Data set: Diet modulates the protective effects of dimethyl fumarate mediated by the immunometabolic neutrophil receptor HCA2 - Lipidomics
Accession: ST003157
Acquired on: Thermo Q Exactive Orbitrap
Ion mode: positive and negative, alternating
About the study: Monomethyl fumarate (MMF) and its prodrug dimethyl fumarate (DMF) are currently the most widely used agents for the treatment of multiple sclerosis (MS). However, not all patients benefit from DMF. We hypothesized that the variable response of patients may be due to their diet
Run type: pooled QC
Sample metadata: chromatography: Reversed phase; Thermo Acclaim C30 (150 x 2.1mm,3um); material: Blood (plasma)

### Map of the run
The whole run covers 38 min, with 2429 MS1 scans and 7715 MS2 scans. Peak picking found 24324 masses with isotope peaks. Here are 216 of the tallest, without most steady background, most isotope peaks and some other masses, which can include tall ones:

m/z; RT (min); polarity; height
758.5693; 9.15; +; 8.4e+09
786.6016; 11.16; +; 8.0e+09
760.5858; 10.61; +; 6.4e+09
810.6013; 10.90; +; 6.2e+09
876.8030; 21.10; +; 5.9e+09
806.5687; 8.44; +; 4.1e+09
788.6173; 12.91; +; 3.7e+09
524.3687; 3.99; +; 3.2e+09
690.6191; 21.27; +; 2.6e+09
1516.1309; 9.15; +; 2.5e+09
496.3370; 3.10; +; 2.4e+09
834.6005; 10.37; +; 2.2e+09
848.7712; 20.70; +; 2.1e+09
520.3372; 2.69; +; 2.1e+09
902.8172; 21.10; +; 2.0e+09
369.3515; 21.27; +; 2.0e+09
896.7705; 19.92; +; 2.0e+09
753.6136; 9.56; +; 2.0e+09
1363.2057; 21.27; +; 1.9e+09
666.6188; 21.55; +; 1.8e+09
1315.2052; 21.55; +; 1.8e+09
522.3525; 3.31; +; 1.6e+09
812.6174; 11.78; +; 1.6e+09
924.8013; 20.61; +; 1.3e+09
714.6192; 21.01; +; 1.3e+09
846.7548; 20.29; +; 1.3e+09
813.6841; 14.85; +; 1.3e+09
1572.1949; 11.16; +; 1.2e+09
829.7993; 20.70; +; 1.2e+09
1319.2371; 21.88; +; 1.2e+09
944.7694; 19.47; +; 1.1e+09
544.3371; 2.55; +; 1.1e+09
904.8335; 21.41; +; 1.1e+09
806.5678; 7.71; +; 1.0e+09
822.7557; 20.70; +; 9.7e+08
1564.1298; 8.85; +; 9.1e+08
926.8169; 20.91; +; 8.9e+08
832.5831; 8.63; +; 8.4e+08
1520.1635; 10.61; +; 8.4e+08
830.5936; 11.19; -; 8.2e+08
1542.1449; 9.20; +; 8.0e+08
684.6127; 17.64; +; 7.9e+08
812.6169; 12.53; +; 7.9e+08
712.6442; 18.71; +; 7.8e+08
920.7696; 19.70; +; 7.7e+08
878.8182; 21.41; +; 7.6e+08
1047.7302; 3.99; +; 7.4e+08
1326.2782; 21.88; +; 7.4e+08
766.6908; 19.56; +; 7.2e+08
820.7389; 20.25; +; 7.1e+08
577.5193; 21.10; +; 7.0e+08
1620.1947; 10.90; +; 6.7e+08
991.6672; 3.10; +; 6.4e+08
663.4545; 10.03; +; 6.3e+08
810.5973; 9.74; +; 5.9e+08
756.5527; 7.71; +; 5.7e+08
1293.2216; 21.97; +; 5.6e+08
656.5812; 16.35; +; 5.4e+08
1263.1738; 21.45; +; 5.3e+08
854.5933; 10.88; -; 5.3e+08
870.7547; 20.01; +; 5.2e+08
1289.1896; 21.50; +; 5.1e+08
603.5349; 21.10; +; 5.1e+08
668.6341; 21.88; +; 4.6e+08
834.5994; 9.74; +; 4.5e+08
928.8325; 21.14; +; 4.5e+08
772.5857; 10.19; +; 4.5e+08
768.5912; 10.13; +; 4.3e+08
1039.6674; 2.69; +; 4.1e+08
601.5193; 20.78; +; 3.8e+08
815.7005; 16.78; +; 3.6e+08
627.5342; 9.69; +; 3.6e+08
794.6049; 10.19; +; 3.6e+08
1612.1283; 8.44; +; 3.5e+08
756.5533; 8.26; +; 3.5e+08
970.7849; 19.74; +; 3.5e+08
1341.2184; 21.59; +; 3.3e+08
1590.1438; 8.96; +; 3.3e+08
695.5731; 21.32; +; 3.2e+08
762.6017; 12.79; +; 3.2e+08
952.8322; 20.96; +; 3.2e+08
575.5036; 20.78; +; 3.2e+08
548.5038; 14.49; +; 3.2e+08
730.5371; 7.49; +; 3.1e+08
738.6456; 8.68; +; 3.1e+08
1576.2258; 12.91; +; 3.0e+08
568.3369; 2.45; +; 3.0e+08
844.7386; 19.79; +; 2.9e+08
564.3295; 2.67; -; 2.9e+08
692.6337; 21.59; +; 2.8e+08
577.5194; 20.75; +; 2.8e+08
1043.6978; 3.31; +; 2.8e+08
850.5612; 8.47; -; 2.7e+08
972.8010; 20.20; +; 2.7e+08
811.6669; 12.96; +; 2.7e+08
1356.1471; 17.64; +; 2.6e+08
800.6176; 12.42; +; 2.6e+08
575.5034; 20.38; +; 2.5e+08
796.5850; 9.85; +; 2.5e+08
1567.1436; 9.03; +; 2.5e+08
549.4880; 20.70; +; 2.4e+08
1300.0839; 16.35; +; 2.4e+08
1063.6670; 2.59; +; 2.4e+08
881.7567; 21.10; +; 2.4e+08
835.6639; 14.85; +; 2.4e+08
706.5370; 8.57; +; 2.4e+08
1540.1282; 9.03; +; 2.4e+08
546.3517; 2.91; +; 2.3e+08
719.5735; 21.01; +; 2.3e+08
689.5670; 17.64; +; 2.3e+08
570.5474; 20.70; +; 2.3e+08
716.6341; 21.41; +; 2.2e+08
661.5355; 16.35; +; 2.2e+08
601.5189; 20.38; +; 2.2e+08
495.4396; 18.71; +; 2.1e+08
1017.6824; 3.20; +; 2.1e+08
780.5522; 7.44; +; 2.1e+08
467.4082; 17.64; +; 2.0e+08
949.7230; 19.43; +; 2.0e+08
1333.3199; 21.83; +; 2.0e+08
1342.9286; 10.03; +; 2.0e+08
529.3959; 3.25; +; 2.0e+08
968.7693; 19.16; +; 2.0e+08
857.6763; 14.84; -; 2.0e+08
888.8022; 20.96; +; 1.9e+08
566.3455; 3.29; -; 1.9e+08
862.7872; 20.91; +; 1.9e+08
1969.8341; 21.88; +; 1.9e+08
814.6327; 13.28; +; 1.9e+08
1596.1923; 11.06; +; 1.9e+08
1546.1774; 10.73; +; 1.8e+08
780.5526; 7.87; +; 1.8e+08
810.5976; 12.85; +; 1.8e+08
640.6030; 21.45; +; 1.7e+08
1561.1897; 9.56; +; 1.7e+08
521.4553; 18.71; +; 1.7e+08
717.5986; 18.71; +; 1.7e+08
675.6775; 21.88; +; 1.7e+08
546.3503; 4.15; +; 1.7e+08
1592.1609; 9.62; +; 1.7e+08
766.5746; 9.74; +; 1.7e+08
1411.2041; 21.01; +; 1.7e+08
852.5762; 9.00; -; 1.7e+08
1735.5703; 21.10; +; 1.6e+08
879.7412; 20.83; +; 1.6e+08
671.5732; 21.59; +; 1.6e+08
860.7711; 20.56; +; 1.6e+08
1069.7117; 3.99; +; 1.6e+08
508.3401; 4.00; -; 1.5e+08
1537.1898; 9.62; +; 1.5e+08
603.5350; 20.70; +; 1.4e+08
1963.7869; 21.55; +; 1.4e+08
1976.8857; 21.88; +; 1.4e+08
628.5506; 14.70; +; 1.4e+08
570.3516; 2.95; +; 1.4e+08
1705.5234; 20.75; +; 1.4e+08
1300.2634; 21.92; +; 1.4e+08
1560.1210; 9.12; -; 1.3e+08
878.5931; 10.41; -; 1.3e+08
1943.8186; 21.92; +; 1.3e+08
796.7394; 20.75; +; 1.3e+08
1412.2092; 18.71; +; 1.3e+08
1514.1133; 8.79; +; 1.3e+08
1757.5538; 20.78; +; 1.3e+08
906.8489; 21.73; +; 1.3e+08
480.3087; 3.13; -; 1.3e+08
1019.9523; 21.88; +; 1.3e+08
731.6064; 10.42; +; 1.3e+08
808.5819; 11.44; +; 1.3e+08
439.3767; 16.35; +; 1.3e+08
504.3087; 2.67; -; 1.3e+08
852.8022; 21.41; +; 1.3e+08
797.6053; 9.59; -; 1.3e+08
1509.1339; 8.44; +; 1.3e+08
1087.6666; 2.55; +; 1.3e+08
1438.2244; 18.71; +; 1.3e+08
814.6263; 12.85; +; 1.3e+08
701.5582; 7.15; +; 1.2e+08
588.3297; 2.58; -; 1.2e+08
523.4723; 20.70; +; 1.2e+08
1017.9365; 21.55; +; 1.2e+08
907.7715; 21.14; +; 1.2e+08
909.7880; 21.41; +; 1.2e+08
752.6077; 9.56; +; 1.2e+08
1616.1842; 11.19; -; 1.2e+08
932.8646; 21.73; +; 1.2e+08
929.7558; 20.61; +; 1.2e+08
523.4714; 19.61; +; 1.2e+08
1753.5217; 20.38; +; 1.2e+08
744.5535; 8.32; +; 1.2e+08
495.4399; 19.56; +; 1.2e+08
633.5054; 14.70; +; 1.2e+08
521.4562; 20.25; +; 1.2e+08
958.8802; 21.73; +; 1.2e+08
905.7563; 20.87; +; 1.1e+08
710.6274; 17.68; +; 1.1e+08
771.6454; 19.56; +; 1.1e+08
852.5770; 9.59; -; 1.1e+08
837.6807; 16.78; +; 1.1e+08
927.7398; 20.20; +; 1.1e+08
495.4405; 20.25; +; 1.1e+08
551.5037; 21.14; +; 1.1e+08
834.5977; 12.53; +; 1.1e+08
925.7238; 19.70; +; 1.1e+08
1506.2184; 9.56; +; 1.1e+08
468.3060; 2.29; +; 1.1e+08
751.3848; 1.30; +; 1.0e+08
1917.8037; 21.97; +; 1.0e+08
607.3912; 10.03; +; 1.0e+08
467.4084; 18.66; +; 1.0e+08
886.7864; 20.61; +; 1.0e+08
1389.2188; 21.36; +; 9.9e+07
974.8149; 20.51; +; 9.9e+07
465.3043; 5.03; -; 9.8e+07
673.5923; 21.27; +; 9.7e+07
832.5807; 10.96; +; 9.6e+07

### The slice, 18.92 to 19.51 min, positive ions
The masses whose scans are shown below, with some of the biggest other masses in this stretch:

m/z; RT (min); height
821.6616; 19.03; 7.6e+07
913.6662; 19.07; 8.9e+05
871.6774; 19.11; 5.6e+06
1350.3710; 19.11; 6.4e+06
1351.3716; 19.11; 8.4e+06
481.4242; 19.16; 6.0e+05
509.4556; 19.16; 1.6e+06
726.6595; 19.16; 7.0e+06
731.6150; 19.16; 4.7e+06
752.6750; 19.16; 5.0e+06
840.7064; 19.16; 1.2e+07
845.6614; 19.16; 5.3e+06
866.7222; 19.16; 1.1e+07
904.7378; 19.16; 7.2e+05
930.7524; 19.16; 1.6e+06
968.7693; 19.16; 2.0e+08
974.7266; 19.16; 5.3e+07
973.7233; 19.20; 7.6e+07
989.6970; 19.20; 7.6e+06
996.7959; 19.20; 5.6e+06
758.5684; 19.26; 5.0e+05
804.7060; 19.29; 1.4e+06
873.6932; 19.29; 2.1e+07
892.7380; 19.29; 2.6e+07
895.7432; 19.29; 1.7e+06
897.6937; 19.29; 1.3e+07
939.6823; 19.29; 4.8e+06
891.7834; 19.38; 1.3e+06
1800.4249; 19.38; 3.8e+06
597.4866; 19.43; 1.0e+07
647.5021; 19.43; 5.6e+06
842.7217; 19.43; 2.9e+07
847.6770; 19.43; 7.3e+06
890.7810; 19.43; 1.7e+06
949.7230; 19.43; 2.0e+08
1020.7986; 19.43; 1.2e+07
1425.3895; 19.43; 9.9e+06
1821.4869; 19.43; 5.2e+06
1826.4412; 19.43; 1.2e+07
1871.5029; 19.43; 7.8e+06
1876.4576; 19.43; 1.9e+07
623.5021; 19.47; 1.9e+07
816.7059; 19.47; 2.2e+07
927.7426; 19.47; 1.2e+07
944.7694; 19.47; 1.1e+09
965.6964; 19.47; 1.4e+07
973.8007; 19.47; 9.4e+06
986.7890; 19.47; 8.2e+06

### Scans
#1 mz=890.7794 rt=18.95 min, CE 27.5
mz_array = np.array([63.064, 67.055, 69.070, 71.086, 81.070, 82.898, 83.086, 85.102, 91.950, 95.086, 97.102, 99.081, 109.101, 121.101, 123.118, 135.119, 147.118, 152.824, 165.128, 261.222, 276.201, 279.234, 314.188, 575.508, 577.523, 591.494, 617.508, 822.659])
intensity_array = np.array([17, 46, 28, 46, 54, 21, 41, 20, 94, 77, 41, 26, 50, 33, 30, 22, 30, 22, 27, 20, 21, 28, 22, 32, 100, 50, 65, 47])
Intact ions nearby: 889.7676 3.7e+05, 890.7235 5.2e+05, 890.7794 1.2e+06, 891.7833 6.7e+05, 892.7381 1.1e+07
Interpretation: Ion formula probably C55H104NO7+.
Fragment ions: m/z 577.523 C37H69O4+; m/z 575.508 C37H67O4+; m/z 314.188 C20H26O3+•; m/z 279.234 C18H31O2+; m/z 261.222 C18H29O+; m/z 165.128 C11H17O+; m/z 147.118 C11H15+; m/z 123.118 C9H15+; m/z 121.101 C9H13+; m/z 109.101 C8H13+; m/z 99.081 C6H11O+; m/z 97.102 C7H13+; m/z 95.086 C7H11+; m/z 85.102 C6H13+; m/z 83.086 C6H11+; m/z 81.070 C6H9+; m/z 71.086 C5H11+; m/z 69.070 C5H9+; m/z 67.055 C5H7+

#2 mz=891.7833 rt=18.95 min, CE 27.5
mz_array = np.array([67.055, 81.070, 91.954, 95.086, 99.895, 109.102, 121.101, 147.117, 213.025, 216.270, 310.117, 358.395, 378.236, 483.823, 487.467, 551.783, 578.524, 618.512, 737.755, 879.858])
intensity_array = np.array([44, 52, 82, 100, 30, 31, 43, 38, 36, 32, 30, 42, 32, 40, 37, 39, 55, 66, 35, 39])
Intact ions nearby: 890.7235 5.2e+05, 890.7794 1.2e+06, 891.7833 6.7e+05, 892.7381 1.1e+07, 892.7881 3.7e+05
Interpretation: Composition C55H104NO7+; not identified further. The selected precursor is its M+1 isotope peak.

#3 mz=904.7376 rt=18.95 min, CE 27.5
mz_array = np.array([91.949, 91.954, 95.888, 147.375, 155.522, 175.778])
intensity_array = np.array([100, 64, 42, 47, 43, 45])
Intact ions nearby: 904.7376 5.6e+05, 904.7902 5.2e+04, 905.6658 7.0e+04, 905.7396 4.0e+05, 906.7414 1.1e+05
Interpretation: Ion formula probably C58H98NO6+. This scan alone may not settle the call. Some main peaks are unassigned, so the spectrum may be mixed.

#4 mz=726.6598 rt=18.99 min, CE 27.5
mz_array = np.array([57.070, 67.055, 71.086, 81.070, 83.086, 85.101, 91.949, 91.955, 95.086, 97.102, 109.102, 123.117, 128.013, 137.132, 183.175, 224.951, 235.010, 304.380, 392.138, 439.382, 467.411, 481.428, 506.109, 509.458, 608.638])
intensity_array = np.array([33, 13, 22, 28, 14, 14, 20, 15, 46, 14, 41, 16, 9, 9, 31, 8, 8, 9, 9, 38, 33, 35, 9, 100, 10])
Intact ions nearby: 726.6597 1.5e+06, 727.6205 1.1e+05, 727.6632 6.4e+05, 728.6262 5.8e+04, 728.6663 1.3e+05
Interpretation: [M+NH4]+ of TG 41:0, C44H84O6 (rule-based lipid annotation). Only the total of carbons and double bonds is known.
Fragment ions: m/z 608.638 C40H82NO2+; m/z 509.458 C32H61O4+; m/z 481.428 C30H57O4+; m/z 467.411 C29H55O4+; m/z 439.382 C27H51O4+; m/z 183.175 C12H23O+; m/z 137.132 C10H17+; m/z 123.117 C9H15+; m/z 109.102 C8H13+; m/z 97.102 C7H13+; m/z 95.086 C7H11+; m/z 85.101 C6H13+; m/z 83.086 C6H11+; m/z 81.070 C6H9+; m/z 71.086 C5H11+; m/z 67.055 C5H7+; m/z 57.070 C4H9+

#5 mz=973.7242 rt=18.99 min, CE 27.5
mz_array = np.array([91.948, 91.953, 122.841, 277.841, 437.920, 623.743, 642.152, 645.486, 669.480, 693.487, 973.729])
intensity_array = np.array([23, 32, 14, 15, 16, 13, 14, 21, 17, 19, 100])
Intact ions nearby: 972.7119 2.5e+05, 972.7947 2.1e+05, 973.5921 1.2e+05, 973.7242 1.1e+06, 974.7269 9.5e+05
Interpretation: Composition C63H98NaO6+; not identified further. This ion alone may not settle the call.

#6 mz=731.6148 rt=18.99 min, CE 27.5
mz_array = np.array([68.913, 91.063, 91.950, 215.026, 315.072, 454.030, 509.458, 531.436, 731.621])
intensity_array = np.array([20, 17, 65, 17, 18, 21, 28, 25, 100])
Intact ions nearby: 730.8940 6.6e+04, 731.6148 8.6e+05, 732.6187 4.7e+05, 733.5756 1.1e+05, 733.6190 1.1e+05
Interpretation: Appears at about the same time as scan 4, and together they fit one molecule, C44H84O6, as [M+NH4]+ there and [M+Na]+ here. The ion is then C44H84NaO6+.

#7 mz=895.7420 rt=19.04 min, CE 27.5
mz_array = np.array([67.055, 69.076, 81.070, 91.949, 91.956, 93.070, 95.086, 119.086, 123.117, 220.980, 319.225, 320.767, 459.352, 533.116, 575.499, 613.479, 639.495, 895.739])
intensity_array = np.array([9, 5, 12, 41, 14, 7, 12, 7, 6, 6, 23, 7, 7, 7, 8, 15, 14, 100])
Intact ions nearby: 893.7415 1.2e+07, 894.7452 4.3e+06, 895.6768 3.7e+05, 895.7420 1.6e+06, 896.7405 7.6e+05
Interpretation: Ion formula probably C55H100NaO7+. Likely class: Glycerolipids. This scan alone may not settle the call.
Fragment ions: m/z 895.739 C55H100NaO7+ precursor; m/z 639.495 C39H68NaO5+; m/z 613.479 C37H66NaO5+; m/z 575.499 C35H68NaO4+; m/z 319.225 C18H32NaO3+; m/z 123.117 C9H15+; m/z 119.086 C9H11+; m/z 95.086 C7H11+; m/z 93.070 C7H9+; m/z 81.070 C6H9+; m/z 67.055 C5H7+

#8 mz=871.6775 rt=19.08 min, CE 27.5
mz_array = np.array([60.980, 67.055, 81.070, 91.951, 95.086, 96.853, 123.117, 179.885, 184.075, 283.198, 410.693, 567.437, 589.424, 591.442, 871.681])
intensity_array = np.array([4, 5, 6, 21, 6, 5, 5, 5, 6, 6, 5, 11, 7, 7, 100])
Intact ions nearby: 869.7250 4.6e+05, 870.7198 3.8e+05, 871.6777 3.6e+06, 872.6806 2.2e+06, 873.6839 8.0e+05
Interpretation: Composition C55H92NaO6+; not identified further.

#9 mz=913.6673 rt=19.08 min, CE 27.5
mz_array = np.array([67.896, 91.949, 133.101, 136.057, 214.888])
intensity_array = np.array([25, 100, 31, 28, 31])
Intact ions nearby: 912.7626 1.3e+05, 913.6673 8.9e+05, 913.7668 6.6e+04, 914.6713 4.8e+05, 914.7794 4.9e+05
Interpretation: Ion formula probably C57H94KO6+. This ion alone may not settle the call. Some main peaks are unassigned, so the spectrum may be mixed.

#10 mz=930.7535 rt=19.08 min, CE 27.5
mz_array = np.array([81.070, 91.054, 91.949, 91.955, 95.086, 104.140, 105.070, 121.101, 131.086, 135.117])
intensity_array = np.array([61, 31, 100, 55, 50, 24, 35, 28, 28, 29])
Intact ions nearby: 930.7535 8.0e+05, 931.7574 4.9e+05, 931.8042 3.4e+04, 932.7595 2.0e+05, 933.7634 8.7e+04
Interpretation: Ion formula probably C60H100NO6+.
Fragment ions: m/z 135.117 C10H15+; m/z 131.086 C10H11+; m/z 121.101 C9H13+; m/z 105.070 C8H9+; m/z 95.086 C7H11+; m/z 91.054 C7H7+; m/z 81.070 C6H9+

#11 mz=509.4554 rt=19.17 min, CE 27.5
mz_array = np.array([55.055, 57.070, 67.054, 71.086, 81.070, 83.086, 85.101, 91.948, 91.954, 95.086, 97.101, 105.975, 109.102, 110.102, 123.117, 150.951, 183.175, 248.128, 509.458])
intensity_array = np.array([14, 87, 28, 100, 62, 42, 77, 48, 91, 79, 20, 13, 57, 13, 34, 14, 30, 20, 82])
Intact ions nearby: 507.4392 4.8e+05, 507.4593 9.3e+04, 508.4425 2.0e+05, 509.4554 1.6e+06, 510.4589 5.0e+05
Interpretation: Composition C32H61O4+; not identified further. Likely class: Glycerolipids. Possibly formed in the source.
Fragment ions: m/z 509.458 C32H61O4+ precursor; m/z 183.175 C12H23O+; m/z 123.117 C9H15+; m/z 109.102 C8H13+; m/z 97.101 C7H13+; m/z 95.086 C7H11+; m/z 85.101 C6H13+; m/z 83.086 C6H11+; m/z 81.070 C6H9+; m/z 71.086 C5H11+; m/z 67.054 C5H7+; m/z 57.070 C4H9+; m/z 55.055 C4H7+

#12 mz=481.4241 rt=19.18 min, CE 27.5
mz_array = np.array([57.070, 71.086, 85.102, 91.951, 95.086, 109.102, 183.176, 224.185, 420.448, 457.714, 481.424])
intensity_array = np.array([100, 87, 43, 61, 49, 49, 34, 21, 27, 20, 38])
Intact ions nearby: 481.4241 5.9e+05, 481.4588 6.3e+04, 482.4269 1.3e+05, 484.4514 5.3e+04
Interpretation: Composition C30H57O4+; not identified further. Likely class: Glycerolipids. Possibly formed in the source.
Fragment ions: m/z 481.424 C30H57O4+ precursor; m/z 183.176 C12H23O+; m/z 109.102 C8H13+; m/z 95.086 C7H11+; m/z 85.102 C6H13+; m/z 71.086 C5H11+; m/z 57.070 C4H9+

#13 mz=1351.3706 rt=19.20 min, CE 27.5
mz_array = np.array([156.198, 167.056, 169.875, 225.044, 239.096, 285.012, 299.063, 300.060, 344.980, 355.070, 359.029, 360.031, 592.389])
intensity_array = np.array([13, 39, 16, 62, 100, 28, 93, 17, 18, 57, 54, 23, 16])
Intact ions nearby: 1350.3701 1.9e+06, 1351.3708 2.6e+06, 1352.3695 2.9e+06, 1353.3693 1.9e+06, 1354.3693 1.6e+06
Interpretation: Reads as siloxane background ion.

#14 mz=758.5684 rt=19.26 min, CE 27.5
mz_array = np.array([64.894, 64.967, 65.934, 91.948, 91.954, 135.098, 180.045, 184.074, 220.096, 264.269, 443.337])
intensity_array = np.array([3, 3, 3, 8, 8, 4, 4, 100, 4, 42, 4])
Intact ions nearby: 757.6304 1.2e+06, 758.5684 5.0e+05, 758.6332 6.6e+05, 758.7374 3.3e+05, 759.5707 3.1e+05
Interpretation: C42H81NO8P+; most likely C42H80NO8P as [M+H]+. No structure assigned. Likely class: Glycerophospholipids.
Fragment ions: m/z 264.269 C18H34N+; m/z 184.074 C5H15NO4P+

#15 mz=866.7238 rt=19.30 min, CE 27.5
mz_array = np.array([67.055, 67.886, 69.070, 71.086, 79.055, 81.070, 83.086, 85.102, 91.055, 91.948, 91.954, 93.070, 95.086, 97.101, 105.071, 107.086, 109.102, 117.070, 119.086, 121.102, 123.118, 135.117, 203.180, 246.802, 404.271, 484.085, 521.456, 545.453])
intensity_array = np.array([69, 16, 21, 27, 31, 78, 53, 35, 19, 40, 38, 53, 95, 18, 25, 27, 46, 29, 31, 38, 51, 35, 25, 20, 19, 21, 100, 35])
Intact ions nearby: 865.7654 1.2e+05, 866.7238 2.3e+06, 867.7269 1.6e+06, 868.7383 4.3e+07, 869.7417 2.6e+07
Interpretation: C55H96NO6+; most likely C55H92O6 as [M+NH4]+. No structure assigned. Likely class: Glycerolipids.
Fragment ions: m/z 521.456 C33H61O4+; m/z 404.271 C28H36O2+•; m/z 203.180 C15H23+; m/z 135.117 C10H15+; m/z 123.118 C9H15+; m/z 121.102 C9H13+; m/z 119.086 C9H11+; m/z 117.070 C9H9+; m/z 109.102 C8H13+; m/z 107.086 C8H11+; m/z 105.071 C8H9+; m/z 97.101 C7H13+; m/z 95.086 C7H11+; m/z 93.070 C7H9+; m/z 91.055 C7H7+; m/z 85.102 C6H13+; m/z 83.086 C6H11+; m/z 81.070 C6H9+; m/z 79.055 C6H7+; m/z 71.086 C5H11+; m/z 69.070 C5H9+; m/z 67.055 C5H7+

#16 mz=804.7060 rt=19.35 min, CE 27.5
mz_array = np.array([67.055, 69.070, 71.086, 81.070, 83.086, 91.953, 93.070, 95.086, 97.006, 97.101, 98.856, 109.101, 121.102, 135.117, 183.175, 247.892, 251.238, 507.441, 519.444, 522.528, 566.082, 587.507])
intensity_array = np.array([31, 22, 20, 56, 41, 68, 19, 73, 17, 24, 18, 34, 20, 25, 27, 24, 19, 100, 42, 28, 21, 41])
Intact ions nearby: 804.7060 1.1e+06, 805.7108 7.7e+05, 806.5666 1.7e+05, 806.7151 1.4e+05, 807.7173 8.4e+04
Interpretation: Composition C50H94NO6+; not identified further. Likely class: Glycerolipids.
Fragment ions: m/z 587.507 C38H67O4+; m/z 522.528 C34H68NO2+; m/z 519.444 C33H59O4+; m/z 507.441 C32H59O4+; m/z 251.238 C17H31O+; m/z 183.175 C12H23O+; m/z 135.117 C10H15+; m/z 121.102 C9H13+; m/z 109.101 C8H13+; m/z 97.101 C7H13+; m/z 95.086 C7H11+; m/z 93.070 C7H9+; m/z 83.086 C6H11+; m/z 81.070 C6H9+; m/z 71.086 C5H11+; m/z 69.070 C5H9+; m/z 67.055 C5H7+

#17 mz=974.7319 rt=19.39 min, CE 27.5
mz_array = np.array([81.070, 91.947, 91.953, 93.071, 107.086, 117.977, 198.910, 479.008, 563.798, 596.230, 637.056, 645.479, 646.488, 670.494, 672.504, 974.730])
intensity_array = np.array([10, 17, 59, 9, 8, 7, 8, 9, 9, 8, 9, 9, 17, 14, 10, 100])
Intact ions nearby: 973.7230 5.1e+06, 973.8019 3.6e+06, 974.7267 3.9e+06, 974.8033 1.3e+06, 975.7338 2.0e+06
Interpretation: Composition C63H98NaO6+; not identified further. The selected precursor is its M+1 isotope peak.

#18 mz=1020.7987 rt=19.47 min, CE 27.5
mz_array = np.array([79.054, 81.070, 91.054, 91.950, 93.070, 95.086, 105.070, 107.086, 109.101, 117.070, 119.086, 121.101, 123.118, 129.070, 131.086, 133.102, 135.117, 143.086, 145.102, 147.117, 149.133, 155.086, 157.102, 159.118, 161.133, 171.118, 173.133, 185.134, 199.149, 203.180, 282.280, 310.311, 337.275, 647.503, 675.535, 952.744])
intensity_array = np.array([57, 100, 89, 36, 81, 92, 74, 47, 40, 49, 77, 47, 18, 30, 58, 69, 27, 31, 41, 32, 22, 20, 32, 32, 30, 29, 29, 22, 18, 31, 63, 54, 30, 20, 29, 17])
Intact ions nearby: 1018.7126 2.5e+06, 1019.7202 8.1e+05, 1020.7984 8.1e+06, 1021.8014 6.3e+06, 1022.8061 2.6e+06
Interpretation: Composition C67H106NO6+; not identified further. Likely class: Glycerolipids.
Fragment ions: m/z 952.744 C62H98NO6+ (loss of C5H8); m/z 675.535 C45H71O4+; m/z 647.503 C43H67O4+; m/z 337.275 C21H37O3+; m/z 310.311 C20H40NO+; m/z 282.280 C18H36NO+; m/z 203.180 C15H23+; m/z 199.149 C15H19+; m/z 185.134 C14H17+; m/z 173.133 C13H17+; m/z 171.118 C13H15+; m/z 161.133 C12H17+; m/z 159.118 C12H15+; m/z 157.102 C12H13+; m/z 155.086 C12H11+; m/z 149.133 C11H17+; m/z 147.117 C11H15+; m/z 145.102 C11H13+; m/z 143.086 C11H11+; m/z 135.117 C10H15+; m/z 133.102 C10H13+; m/z 131.086 C10H11+; m/z 129.070 C10H9+; m/z 123.118 C9H15+; m/z 121.101 C9H13+; m/z 119.086 C9H11+; m/z 117.070 C9H9+; m/z 109.101 C8H13+; m/z 107.086 C8H11+; m/z 105.070 C8H9+; m/z 95.086 C7H11+; m/z 93.070 C7H9+; m/z 91.054 C7H7+; m/z 81.070 C6H9+; m/z 79.054 C6H7+

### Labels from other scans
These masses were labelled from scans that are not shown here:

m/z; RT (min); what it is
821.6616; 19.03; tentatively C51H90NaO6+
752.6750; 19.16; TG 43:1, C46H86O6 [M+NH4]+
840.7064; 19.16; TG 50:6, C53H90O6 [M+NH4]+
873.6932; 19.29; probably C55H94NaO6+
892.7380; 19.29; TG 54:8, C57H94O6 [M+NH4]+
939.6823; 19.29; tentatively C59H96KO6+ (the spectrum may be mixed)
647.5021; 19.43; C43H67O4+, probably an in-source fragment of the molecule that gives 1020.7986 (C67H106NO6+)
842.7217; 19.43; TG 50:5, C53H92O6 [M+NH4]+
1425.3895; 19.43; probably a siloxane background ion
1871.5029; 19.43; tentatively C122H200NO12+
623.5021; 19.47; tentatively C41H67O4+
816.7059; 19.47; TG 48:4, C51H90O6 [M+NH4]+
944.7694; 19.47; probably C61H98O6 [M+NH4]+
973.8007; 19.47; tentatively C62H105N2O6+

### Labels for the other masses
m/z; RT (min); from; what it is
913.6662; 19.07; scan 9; tentatively C57H94KO6+ (the spectrum may be mixed)
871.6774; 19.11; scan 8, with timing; probably [M+Na]+ of the molecule that gives 866.7222 (C55H92O6)
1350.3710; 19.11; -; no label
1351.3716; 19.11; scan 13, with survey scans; probably an isotope peak of 1350.3710
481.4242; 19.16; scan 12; C30H57O4+
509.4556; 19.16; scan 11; C32H61O4+
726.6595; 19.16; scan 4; TG 41:0, C44H84O6 [M+NH4]+
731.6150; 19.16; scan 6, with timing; probably [M+Na]+ of the molecule that gives 726.6595 (TG 41:0)
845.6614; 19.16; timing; probably [M+Na]+ of the molecule that gives 840.7064 (TG 50:6)
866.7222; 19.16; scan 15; probably C55H92O6 [M+NH4]+
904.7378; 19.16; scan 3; tentatively C58H98NO6+ (the spectrum may be mixed)
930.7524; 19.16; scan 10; tentatively C60H100NO6+
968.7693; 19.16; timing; probably [M+NH4]+ of the molecule that gives 973.7233 (C63H98O6)
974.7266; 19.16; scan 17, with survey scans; probably an isotope peak of 973.7233
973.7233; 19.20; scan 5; probably C63H98NaO6+, which with 968.7693 and 989.6970 fits [M+Na]+ of C63H98O6
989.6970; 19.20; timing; probably [M+K]+ of the molecule that gives 973.7233 (C63H98O6)
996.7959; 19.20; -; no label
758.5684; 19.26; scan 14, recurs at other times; probably C42H80NO8P [M+H]+ (perhaps background, or a peak's tail)
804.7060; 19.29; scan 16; C50H94NO6+
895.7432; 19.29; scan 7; tentatively C55H100NaO7+
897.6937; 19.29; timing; probably [M+Na]+ of the molecule that gives 892.7380 (TG 54:8)
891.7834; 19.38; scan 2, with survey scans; probably an isotope peak of 890.7810
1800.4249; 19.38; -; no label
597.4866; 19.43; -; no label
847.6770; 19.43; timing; probably [M+Na]+ of the molecule that gives 842.7217 (TG 50:5)
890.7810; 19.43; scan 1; tentatively C55H104NO7+
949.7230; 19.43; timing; probably [M+Na]+ of the molecule that gives 944.7694 (C61H98O6)
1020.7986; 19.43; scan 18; C67H106NO6+
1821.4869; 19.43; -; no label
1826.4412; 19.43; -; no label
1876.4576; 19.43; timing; probably [2M+Na]+ of the molecule that gives 944.7694 (C61H98O6)
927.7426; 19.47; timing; probably [M+H]+ of the molecule that gives 944.7694 (C61H98O6)
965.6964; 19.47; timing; probably [M+K]+ of the molecule that gives 944.7694 (C61H98O6)
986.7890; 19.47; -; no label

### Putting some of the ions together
- At 19.16 min, 2 masses probably come from one molecule, TG 41:0 (C44H84O6): 726.6595 [M+NH4]+ and 731.6150 [M+Na]+.
- At 19.16 min, 2 masses probably come from one molecule, TG 50:6 (C53H90O6): 840.7064 [M+NH4]+ and 845.6614 [M+Na]+.
- At 19.16 min, 2 masses probably come from one molecule, C55H92O6: 866.7222 [M+NH4]+ and 871.6774 [M+Na]+.
- At 19.20 min, 3 masses probably come from one molecule, C63H98O6: 973.7233 [M+Na]+, 968.7693 [M+NH4]+ and 989.6970 [M+K]+.
- At 19.29 min, 2 masses probably come from one molecule, TG 54:8 (C57H94O6): 892.7380 [M+NH4]+ and 897.6937 [M+Na]+.
- At 19.43 min, 2 masses probably come from one molecule, TG 50:5 (C53H92O6): 842.7217 [M+NH4]+ and 847.6770 [M+Na]+.
- At 19.47 min, 5 masses probably come from one molecule, C61H98O6: 944.7694 [M+NH4]+, 927.7426 [M+H]+, 949.7230 [M+Na]+, 965.6964 [M+K]+ and 1876.4576 [2M+Na]+.